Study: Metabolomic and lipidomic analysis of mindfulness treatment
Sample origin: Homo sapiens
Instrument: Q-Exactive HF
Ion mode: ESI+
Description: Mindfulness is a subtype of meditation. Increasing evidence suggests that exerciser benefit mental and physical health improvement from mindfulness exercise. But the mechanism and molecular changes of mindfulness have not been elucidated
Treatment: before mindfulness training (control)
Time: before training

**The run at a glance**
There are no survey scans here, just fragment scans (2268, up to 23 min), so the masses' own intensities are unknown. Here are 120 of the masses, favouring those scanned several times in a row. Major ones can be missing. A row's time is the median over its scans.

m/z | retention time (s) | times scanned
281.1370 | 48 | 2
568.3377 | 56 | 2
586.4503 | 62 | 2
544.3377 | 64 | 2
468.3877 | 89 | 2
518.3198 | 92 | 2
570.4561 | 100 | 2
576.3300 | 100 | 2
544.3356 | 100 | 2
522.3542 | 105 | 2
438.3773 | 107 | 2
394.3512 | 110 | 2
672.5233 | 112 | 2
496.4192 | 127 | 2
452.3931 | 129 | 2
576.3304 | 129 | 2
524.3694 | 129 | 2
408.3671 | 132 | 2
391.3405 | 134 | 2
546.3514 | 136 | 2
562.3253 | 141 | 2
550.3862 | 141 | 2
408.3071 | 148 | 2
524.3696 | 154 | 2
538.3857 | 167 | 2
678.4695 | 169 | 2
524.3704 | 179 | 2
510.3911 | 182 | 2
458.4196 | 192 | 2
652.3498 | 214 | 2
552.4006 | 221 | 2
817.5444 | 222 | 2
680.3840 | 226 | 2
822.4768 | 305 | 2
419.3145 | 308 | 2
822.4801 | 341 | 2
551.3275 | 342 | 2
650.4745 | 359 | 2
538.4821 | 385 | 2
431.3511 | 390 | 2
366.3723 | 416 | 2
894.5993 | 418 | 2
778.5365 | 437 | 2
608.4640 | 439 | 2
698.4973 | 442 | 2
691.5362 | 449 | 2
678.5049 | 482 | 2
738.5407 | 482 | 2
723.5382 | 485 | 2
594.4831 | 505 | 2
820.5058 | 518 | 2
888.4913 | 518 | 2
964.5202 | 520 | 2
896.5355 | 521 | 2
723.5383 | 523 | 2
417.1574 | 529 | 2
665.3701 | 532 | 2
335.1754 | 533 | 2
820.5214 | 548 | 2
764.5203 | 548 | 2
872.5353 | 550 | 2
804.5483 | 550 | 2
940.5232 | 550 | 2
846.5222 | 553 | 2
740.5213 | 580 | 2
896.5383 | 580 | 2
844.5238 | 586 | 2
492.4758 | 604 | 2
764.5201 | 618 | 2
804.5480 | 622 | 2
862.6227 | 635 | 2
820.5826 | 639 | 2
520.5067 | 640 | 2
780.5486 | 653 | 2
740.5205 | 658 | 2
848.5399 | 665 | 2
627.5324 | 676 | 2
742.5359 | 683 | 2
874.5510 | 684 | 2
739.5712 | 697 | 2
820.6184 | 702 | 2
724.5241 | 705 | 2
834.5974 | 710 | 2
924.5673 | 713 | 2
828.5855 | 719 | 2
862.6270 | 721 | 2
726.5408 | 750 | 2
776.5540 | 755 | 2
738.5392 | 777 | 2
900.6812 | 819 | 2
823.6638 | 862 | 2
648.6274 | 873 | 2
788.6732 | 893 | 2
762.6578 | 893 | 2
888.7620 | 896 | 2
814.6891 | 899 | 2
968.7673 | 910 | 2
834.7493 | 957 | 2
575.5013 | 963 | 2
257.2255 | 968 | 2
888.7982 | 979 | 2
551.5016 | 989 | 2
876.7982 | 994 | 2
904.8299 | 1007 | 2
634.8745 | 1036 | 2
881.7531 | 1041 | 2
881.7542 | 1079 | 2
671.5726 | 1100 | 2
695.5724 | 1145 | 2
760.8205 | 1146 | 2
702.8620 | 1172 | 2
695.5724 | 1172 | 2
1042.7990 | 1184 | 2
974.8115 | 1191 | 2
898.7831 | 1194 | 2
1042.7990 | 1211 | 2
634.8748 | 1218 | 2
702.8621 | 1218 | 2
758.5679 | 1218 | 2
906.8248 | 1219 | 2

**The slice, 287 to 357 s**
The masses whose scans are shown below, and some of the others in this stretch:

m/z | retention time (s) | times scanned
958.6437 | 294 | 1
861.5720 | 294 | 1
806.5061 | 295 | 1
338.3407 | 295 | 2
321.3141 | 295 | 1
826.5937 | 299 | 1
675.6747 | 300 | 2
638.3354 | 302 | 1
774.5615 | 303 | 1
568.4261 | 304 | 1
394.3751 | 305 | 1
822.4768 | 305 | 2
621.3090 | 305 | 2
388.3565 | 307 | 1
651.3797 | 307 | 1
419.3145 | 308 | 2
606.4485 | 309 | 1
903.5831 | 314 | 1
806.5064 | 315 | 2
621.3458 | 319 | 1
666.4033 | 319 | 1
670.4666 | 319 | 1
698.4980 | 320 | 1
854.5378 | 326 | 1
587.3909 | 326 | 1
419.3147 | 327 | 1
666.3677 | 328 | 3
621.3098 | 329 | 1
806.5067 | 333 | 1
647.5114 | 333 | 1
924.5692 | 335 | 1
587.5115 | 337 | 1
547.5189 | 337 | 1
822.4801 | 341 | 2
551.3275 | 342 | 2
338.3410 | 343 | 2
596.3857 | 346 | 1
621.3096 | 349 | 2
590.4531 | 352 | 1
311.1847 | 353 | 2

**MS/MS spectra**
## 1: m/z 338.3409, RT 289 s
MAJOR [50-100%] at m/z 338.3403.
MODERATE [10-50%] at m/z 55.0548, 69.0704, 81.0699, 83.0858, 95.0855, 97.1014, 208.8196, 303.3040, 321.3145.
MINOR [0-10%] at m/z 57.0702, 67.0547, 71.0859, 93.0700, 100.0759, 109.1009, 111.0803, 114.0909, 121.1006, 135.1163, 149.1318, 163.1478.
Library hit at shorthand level: FA 22:1 amide | C22H43NO | [M+H]+.
Peaks: 55.0548: C4H7+; 57.0702: C4H9+; 67.0547: C5H7+; 69.0704: C5H9+; 71.0859: C5H11+; 81.0699: C6H9+; 83.0858: C6H11+; 93.0700: C7H9+; 95.0855: C7H11+; 97.1014: C7H13+; 100.0759: C5H10NO+; 109.1009: C8H13+; 111.0803: C7H11O+; 114.0909: C6H12NO+; 121.1006: C9H13+; 135.1163: C10H15+; 149.1318: C11H17+; 163.1478: C12H19+; 303.3040: C22H39+ loss of H2O + NH3; 321.3145: C22H41O+ loss of NH3; 338.3403: C22H44NO+ (precursor)

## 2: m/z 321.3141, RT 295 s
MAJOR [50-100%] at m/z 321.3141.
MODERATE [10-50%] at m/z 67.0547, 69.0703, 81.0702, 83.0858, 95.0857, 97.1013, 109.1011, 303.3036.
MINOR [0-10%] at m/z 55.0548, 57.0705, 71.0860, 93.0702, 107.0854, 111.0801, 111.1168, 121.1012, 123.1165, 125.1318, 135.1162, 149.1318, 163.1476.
The ion is C22H41O+. (p = 1.00). Likely class: Fatty Acyls. May be an in-source fragment.
Peaks: 55.0548: C4H7+; 57.0705: C4H9+; 67.0547: C5H7+; 69.0703: C5H9+; 71.0860: C5H11+; 81.0702: C6H9+; 83.0858: C6H11+; 93.0702: C7H9+; 95.0857: C7H11+; 97.1013: C7H13+; 107.0854: C8H11+; 109.1011: C8H13+; 111.0801: C7H11O+; 111.1168: C8H15+; 121.1012: C9H13+; 123.1165: C9H15+; 125.1318: C9H17+; 135.1162: C10H15+; 149.1318: C11H17+; 163.1476: C12H19+; 321.3141: C22H41O+ (precursor)

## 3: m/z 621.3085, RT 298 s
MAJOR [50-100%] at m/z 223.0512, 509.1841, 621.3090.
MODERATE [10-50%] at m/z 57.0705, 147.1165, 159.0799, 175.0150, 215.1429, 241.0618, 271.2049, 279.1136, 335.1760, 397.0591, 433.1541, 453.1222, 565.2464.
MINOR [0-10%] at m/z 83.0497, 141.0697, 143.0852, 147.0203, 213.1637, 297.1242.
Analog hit: Bis (2,4-di-tert-butylphenyl) pentaerythritol diphosphite | CC(C)(C)c1ccc(OP2OCC3(CO2)COP(Oc2ccc(C(C)(C)C)cc2C(C)(C)C)OC3)c(C(C)(C)C)c1 | [M+H]+ | delta +15.9949 | +O. That gives C33H50O7P2 ([M+H]+). The link is tentative.
Peaks: 57.0705: C4H9+; 83.0497: C5H7O+; 141.0697: C11H9+; 143.0852: C11H11+; 147.0203: C5H8O3P+; 147.1165: C11H15+; 159.0799: C11H11O+; 175.0150: C6H8O4P+; 213.1637: C16H21+; 215.1429: C15H19O+; 223.0512: C11H12O3P+; 241.0618: C11H14O4P+; 271.2049: C19H27O+; 279.1136: C15H20O3P+; 297.1242: C15H22O4P+; 453.1222: C21H27O7P2+; 509.1841: C25H35O7P2+; 621.3090: C33H51O7P2+ (precursor)

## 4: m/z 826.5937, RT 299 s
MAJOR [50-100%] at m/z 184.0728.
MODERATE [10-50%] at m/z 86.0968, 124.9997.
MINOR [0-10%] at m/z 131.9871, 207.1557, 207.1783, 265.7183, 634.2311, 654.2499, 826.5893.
C46H85NO9P+; most likely C46H84NO9P as [M+H]+. No structure assigned. (p = 0.85). Likely class: Glycerophospholipids.
Peaks: 86.0968: C5H12N+; 124.9997: C2H6O4P+; 184.0728: C5H15NO4P+; 826.5893: C46H85NO9P+ (precursor)

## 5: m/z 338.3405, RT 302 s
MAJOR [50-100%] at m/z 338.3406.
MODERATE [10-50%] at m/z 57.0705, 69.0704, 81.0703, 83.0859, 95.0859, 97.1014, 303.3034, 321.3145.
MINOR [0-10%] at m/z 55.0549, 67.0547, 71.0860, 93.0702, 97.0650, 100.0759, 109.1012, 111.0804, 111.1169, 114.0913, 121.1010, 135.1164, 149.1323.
C22H44NO+; most likely C22H43NO as [M+H]+. No structure assigned. (p = 0.95).
Peaks: 55.0549: C4H7+; 57.0705: C4H9+; 67.0547: C5H7+; 69.0704: C5H9+; 71.0860: C5H11+; 81.0703: C6H9+; 83.0859: C6H11+; 93.0702: C7H9+; 95.0859: C7H11+; 97.0650: C6H9O+; 97.1014: C7H13+; 100.0759: C5H10NO+; 109.1012: C8H13+; 111.0804: C7H11O+; 111.1169: C8H15+; 114.0913: C6H12NO+; 121.1010: C9H13+; 135.1164: C10H15+; 149.1323: C11H17+; 321.3145: C22H41O+ loss of NH3; 338.3406: C22H44NO+ (precursor)

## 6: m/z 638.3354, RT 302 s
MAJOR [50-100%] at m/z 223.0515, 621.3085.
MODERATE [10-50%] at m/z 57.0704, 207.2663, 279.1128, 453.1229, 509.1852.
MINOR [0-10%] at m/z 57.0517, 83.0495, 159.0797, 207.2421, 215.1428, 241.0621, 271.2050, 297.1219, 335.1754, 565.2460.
[M+NH4]+ of C33H50O7P2; best candidate, uncertain: CC(C)(C)c1ccc(OP2OCC3(CO2)COP(=O)(Oc2ccc(C(C)(C)C)cc2C(C)(C)C)OC3)c(C(C)(C)C)c1. (p = 0.53).
Peaks: 57.0704: C4H9+; 83.0495: C5H7O+; 159.0797: C11H11O+; 215.1428: C15H19O+; 223.0515: C11H12O3P+; 241.0621: C11H14O4P+; 271.2050: C19H27O+; 279.1128: C8H25O6P2+; 335.1754: C12H33O6P2+; 453.1229: C21H27O7P2+; 509.1852: C25H35O7P2+; 565.2460: C29H43O7P2+ loss of C4H11N; 621.3085: C33H51O7P2+ loss of NH3
Structure candidates for C33H50O7P2 [M+NH4]+, most likely first: CC(C)(C)c1ccc(OP2OCC3(CO2)COP(=O)(Oc2ccc(C(C)(C)C)cc2C(C)(C)C)OC3)c(C(C)(C)C)c1, p=0.53; something else, p=0.47

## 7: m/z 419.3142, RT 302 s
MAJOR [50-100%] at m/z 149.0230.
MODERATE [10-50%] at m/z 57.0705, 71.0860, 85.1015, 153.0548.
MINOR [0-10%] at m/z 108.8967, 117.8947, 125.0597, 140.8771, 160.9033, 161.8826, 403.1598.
Formula only (level 4): ion C26H43O4+; adduct uncertain.
Peaks: 57.0705: C4H9+; 71.0860: C5H11+; 85.1015: C6H13+; 125.0597: C7H9O2+; 149.0230: C8H5O3+; 153.0548: C8H9O3+

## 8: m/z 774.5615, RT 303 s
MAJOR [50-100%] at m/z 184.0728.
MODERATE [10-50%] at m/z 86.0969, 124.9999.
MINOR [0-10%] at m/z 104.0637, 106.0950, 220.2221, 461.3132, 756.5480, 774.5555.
C42H81NO9P+; most likely C42H80NO9P as [M+H]+. No structure assigned. (p = 0.86). Likely class: Glycerophospholipids.
Peaks: 86.0969: C5H12N+; 124.9999: C2H6O4P+; 184.0728: C5H15NO4P+

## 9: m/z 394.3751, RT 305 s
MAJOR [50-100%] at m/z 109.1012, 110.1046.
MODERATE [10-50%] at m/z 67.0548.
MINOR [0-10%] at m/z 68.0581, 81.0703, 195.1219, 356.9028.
Small ions: 109.1012 C8H13+, 81.0703 C6H9+, 67.0548 C5H7+.

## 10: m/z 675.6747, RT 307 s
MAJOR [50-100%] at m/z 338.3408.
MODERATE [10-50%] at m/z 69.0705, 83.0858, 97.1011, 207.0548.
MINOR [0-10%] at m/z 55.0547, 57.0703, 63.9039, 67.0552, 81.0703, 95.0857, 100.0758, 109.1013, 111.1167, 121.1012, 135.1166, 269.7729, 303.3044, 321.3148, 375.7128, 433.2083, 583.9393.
The ion is C44H87N2O2+. (p = 0.99). Likely class: Fatty Acyls.
Peaks: 69.0705: C5H9+; 83.0858: C6H11+; 97.1011: C7H13+; 100.0758: C5H10NO+; 109.1013: C8H13+; 111.1167: C8H15+; 135.1166: C10H15+; 303.3044: C22H39+; 321.3148: C22H41O+; 338.3408: C22H44NO+

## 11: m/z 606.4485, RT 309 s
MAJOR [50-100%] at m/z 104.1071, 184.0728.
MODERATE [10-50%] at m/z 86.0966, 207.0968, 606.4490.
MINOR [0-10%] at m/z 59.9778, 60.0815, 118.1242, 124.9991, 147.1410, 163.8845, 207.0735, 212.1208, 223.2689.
Level 3: LPC 24:1 | C32H64NO7P | [M+H]+. Double-bond position and branching are not determined.
Peaks: 60.0815: C3H10N+; 86.0966: C5H12N+; 104.1071: C5H14NO+; 124.9991: C2H6O4P+; 184.0728: C5H15NO4P+; 606.4490: C32H65NO7P+ (precursor)

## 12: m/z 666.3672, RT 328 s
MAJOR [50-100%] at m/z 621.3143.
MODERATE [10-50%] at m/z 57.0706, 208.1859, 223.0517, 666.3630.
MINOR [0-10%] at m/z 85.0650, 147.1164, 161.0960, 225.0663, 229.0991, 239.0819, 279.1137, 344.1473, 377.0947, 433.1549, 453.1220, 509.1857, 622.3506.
Small ions: 147.1164 C11H15+, 85.0650 C5H9O+.

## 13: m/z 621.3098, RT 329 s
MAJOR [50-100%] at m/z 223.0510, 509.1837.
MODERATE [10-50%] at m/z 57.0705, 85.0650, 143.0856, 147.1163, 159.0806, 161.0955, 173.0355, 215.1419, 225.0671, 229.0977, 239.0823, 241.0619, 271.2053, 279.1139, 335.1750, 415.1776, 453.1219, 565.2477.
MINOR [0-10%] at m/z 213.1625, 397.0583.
C33H51O7P2+; most likely C33H50O7P2 as [M+H]+. No structure assigned. (p = 0.94).
Peaks: 57.0705: C4H9+; 85.0650: C5H9O+; 143.0856: C11H11+; 147.1163: C11H15+; 159.0806: C11H11O+; 161.0955: C11H13O+; 173.0355: C7H10O3P+; 225.0671: C11H14O3P+; 241.0619: C11H14O4P+; 271.2053: C19H27O+; 279.1139: C15H20O3P+; 335.1750: C12H33O6P2+; 453.1219: C21H27O7P2+; 509.1837: C25H35O7P2+; 565.2477: C29H43O7P2+ loss of C4H8

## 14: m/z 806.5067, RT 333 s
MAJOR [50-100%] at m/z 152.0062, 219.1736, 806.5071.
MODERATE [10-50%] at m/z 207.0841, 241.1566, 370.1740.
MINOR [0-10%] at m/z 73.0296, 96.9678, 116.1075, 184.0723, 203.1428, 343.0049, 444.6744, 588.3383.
[M+Na]+ of C48H69N3O6; best candidate, uncertain: Irganox 3114, CC(C)(C)c1cc(Cn2c(=O)n(Cc3cc(C(C)(C)C)c(O)c(C(C)(C)C)c3)c(=O)n(Cc3cc(C(C)(C)C)c(O)c(C(C)(C)C)c3)c2=O)cc(C(C)(C)C)c1O. (p = 0.67).
Peaks: 116.1075: C6H14NO+; 152.0062: C3H3N3NaO3+; 203.1428: C14H19O+; 219.1736: C13H21N3+•; 241.1566: C15H22NaO+; 370.1740: C18H25N3NaO4+; 806.5071: C48H69N3NaO6+ (precursor)
Structure candidates for C48H69N3O6 [M+Na]+, most likely first: Irganox 3114, CC(C)(C)c1cc(Cn2c(=O)n(Cc3cc(C(C)(C)C)c(O)c(C(C)(C)C)c3)c(=O)n(Cc3cc(C(C)(C)C)c(O)c(C(C)(C)C)c3)c2=O)cc(C(C)(C)C)c1O, p=0.67; something else, p=0.33

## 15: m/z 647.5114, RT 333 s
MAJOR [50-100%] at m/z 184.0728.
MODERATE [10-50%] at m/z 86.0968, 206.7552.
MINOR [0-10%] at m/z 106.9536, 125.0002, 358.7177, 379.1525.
sphingomyelin; SM 30:1;O2; C35H71N2O6P; [M+H]+.
Peaks: 86.0968: C5H12N+; 125.0002: C2H6O4P+; 184.0728: C5H15NO4P+

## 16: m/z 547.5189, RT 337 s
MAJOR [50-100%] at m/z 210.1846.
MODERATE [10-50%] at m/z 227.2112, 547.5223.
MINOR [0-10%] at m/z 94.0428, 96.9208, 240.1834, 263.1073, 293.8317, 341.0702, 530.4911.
Formula candidates: C35H67N2O2+ 0.82. If right, neutral C35H66N2O2, [M+H]+. Under C35H67N2O2+: assigned product ions: 227.2112 C13H27N2O+, 210.1846 C13H24NO+.

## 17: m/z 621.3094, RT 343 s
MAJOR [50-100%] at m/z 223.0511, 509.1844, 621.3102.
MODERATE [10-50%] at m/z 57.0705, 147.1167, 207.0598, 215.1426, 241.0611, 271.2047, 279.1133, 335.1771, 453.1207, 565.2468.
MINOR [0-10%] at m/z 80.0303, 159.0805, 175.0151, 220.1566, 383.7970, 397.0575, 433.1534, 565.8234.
C33H51O7P2+; most likely C33H50O7P2 as [M+H]+. No structure assigned. (p = 0.95).
Peaks: 57.0705: C4H9+; 147.1167: C11H15+; 159.0805: C11H11O+; 175.0151: C6H8O4P+; 215.1426: C15H19O+; 223.0511: C11H12O3P+; 279.1133: C8H25O6P2+; 335.1771: C19H28O3P+; 433.1534: C19H31O7P2+; 509.1844: C25H35O7P2+; 565.2468: C29H43O7P2+ loss of C4H8; 621.3102: C33H51O7P2+ (precursor)

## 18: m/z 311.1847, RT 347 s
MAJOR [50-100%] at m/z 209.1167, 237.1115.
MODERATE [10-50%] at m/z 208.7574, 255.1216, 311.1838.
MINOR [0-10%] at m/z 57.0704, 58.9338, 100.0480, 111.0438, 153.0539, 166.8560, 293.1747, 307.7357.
C17H27O5+; most likely C17H26O5 as [M+H]+. No structure assigned. (p = 0.82).
Peaks: 57.0704: C4H9+; 111.0438: C6H7O2+; 153.0539: C8H9O3+; 209.1167: C12H17O3+; 237.1115: C13H17O4+ loss of C4H10O; 293.1747: C17H25O4+ loss of H2O; 311.1838: C17H27O5+ (precursor)

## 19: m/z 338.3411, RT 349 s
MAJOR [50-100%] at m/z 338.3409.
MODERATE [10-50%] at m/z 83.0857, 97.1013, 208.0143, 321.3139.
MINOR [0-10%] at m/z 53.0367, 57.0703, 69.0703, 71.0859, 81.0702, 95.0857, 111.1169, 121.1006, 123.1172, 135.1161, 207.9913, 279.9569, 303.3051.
The ion is C22H44NO+. (p = 1.00). Likely class: Fatty Acyls.
Peaks: 57.0703: C4H9+; 69.0703: C5H9+; 71.0859: C5H11+; 81.0702: C6H9+; 83.0857: C6H11+; 95.0857: C7H11+; 97.1013: C7H13+; 111.1169: C8H15+; 121.1006: C9H13+; 123.1172: C9H15+; 135.1161: C10H15+; 303.3051: C22H39+ loss of H2O + NH3; 338.3409: C22H44NO+ (precursor)

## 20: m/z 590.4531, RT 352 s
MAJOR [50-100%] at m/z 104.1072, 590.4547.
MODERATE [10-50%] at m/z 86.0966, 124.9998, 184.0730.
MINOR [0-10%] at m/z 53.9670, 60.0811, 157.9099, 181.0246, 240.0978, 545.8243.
The ion is C32H65NO6P+. (p = 0.98). Likely class: Glycerophospholipids.
Peaks: 60.0811: C3H10N+; 86.0966: C5H12N+; 104.1072: C5H14NO+; 124.9998: C2H6O4P+; 184.0730: C5H15NO4P+; 590.4547: C32H65NO6P+ (precursor)

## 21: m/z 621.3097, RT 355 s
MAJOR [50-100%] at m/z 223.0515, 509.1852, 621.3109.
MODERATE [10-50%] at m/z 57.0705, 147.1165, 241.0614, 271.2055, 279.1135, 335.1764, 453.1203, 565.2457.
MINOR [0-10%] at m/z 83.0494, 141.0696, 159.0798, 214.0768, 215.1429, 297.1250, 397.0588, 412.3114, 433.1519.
C33H51O7P2+; most likely C33H50O7P2 as [M+H]+. No structure assigned. (p = 0.97).
Peaks: 57.0705: C4H9+; 83.0494: C5H7O+; 141.0696: C11H9+; 147.1165: C11H15+; 159.0798: C11H11O+; 215.1429: C15H19O+; 223.0515: C11H12O3P+; 271.2055: C19H27O+; 279.1135: C8H25O6P2+; 297.1250: C15H22O4P+; 397.0588: C17H19O7P2+; 509.1852: C25H35O7P2+; 621.3109: C33H51O7P2+ (precursor)

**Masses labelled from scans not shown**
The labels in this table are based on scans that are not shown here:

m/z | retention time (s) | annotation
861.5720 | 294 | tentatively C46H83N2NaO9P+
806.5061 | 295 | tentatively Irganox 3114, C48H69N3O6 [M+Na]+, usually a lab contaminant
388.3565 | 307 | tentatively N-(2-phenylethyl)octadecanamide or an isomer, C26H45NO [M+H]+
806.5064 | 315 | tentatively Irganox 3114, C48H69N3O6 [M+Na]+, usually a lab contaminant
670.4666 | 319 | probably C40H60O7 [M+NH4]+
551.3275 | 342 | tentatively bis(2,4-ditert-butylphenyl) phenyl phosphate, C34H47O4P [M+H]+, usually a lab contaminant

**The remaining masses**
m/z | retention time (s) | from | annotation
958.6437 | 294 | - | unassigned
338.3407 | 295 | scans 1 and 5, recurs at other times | putatively FA 22:1 amide, C22H43NO [M+H]+, usually a lab contaminant (perhaps background, or a peak's tail)
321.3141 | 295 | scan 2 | C22H41O+
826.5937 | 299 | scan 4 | probably C46H84NO9P [M+H]+
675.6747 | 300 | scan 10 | C44H87N2O2+
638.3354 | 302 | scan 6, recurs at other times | tentatively CC(C)(C)c1ccc(OP2OCC3(CO2)COP(=O)(Oc2ccc(C(C)(C)C)cc2C(C)(C)C)OC3)c(C(C)(C)C)c1, C33H50O7P2 [M+NH4]+, usually a lab contaminant (perhaps background, or a peak's tail)
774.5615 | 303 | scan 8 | probably C42H80NO9P [M+H]+
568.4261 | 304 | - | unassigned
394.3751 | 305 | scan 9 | unassigned
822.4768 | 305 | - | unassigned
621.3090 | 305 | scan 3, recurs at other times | probably C33H50O7P2 [M+H]+ (perhaps background, or a peak's tail)
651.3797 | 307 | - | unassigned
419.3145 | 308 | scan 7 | C26H43O4+
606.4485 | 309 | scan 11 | LPC 24:1, C32H64NO7P [M+H]+
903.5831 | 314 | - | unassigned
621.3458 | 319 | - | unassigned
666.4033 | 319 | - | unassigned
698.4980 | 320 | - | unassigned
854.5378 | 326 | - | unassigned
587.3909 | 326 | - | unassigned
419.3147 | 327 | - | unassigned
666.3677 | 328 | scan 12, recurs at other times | unassigned (perhaps background, or a peak's tail)
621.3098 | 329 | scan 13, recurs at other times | probably C33H50O7P2 [M+H]+ (perhaps background, or a peak's tail)
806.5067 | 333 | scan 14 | tentatively Irganox 3114, C48H69N3O6 [M+Na]+, usually a lab contaminant
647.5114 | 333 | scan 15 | SM 30:1;O2, C35H71N2O6P [M+H]+
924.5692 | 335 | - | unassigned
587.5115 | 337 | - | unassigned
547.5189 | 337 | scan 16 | unassigned
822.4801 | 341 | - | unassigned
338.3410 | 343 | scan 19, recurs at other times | C22H44NO+ (perhaps background, or a peak's tail)
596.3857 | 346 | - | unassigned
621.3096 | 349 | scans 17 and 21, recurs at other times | probably C33H50O7P2 [M+H]+ (perhaps background, or a peak's tail)
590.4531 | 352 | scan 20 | C32H65NO6P+
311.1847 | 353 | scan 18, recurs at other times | probably C17H26O5 [M+H]+ (perhaps background, or a peak's tail)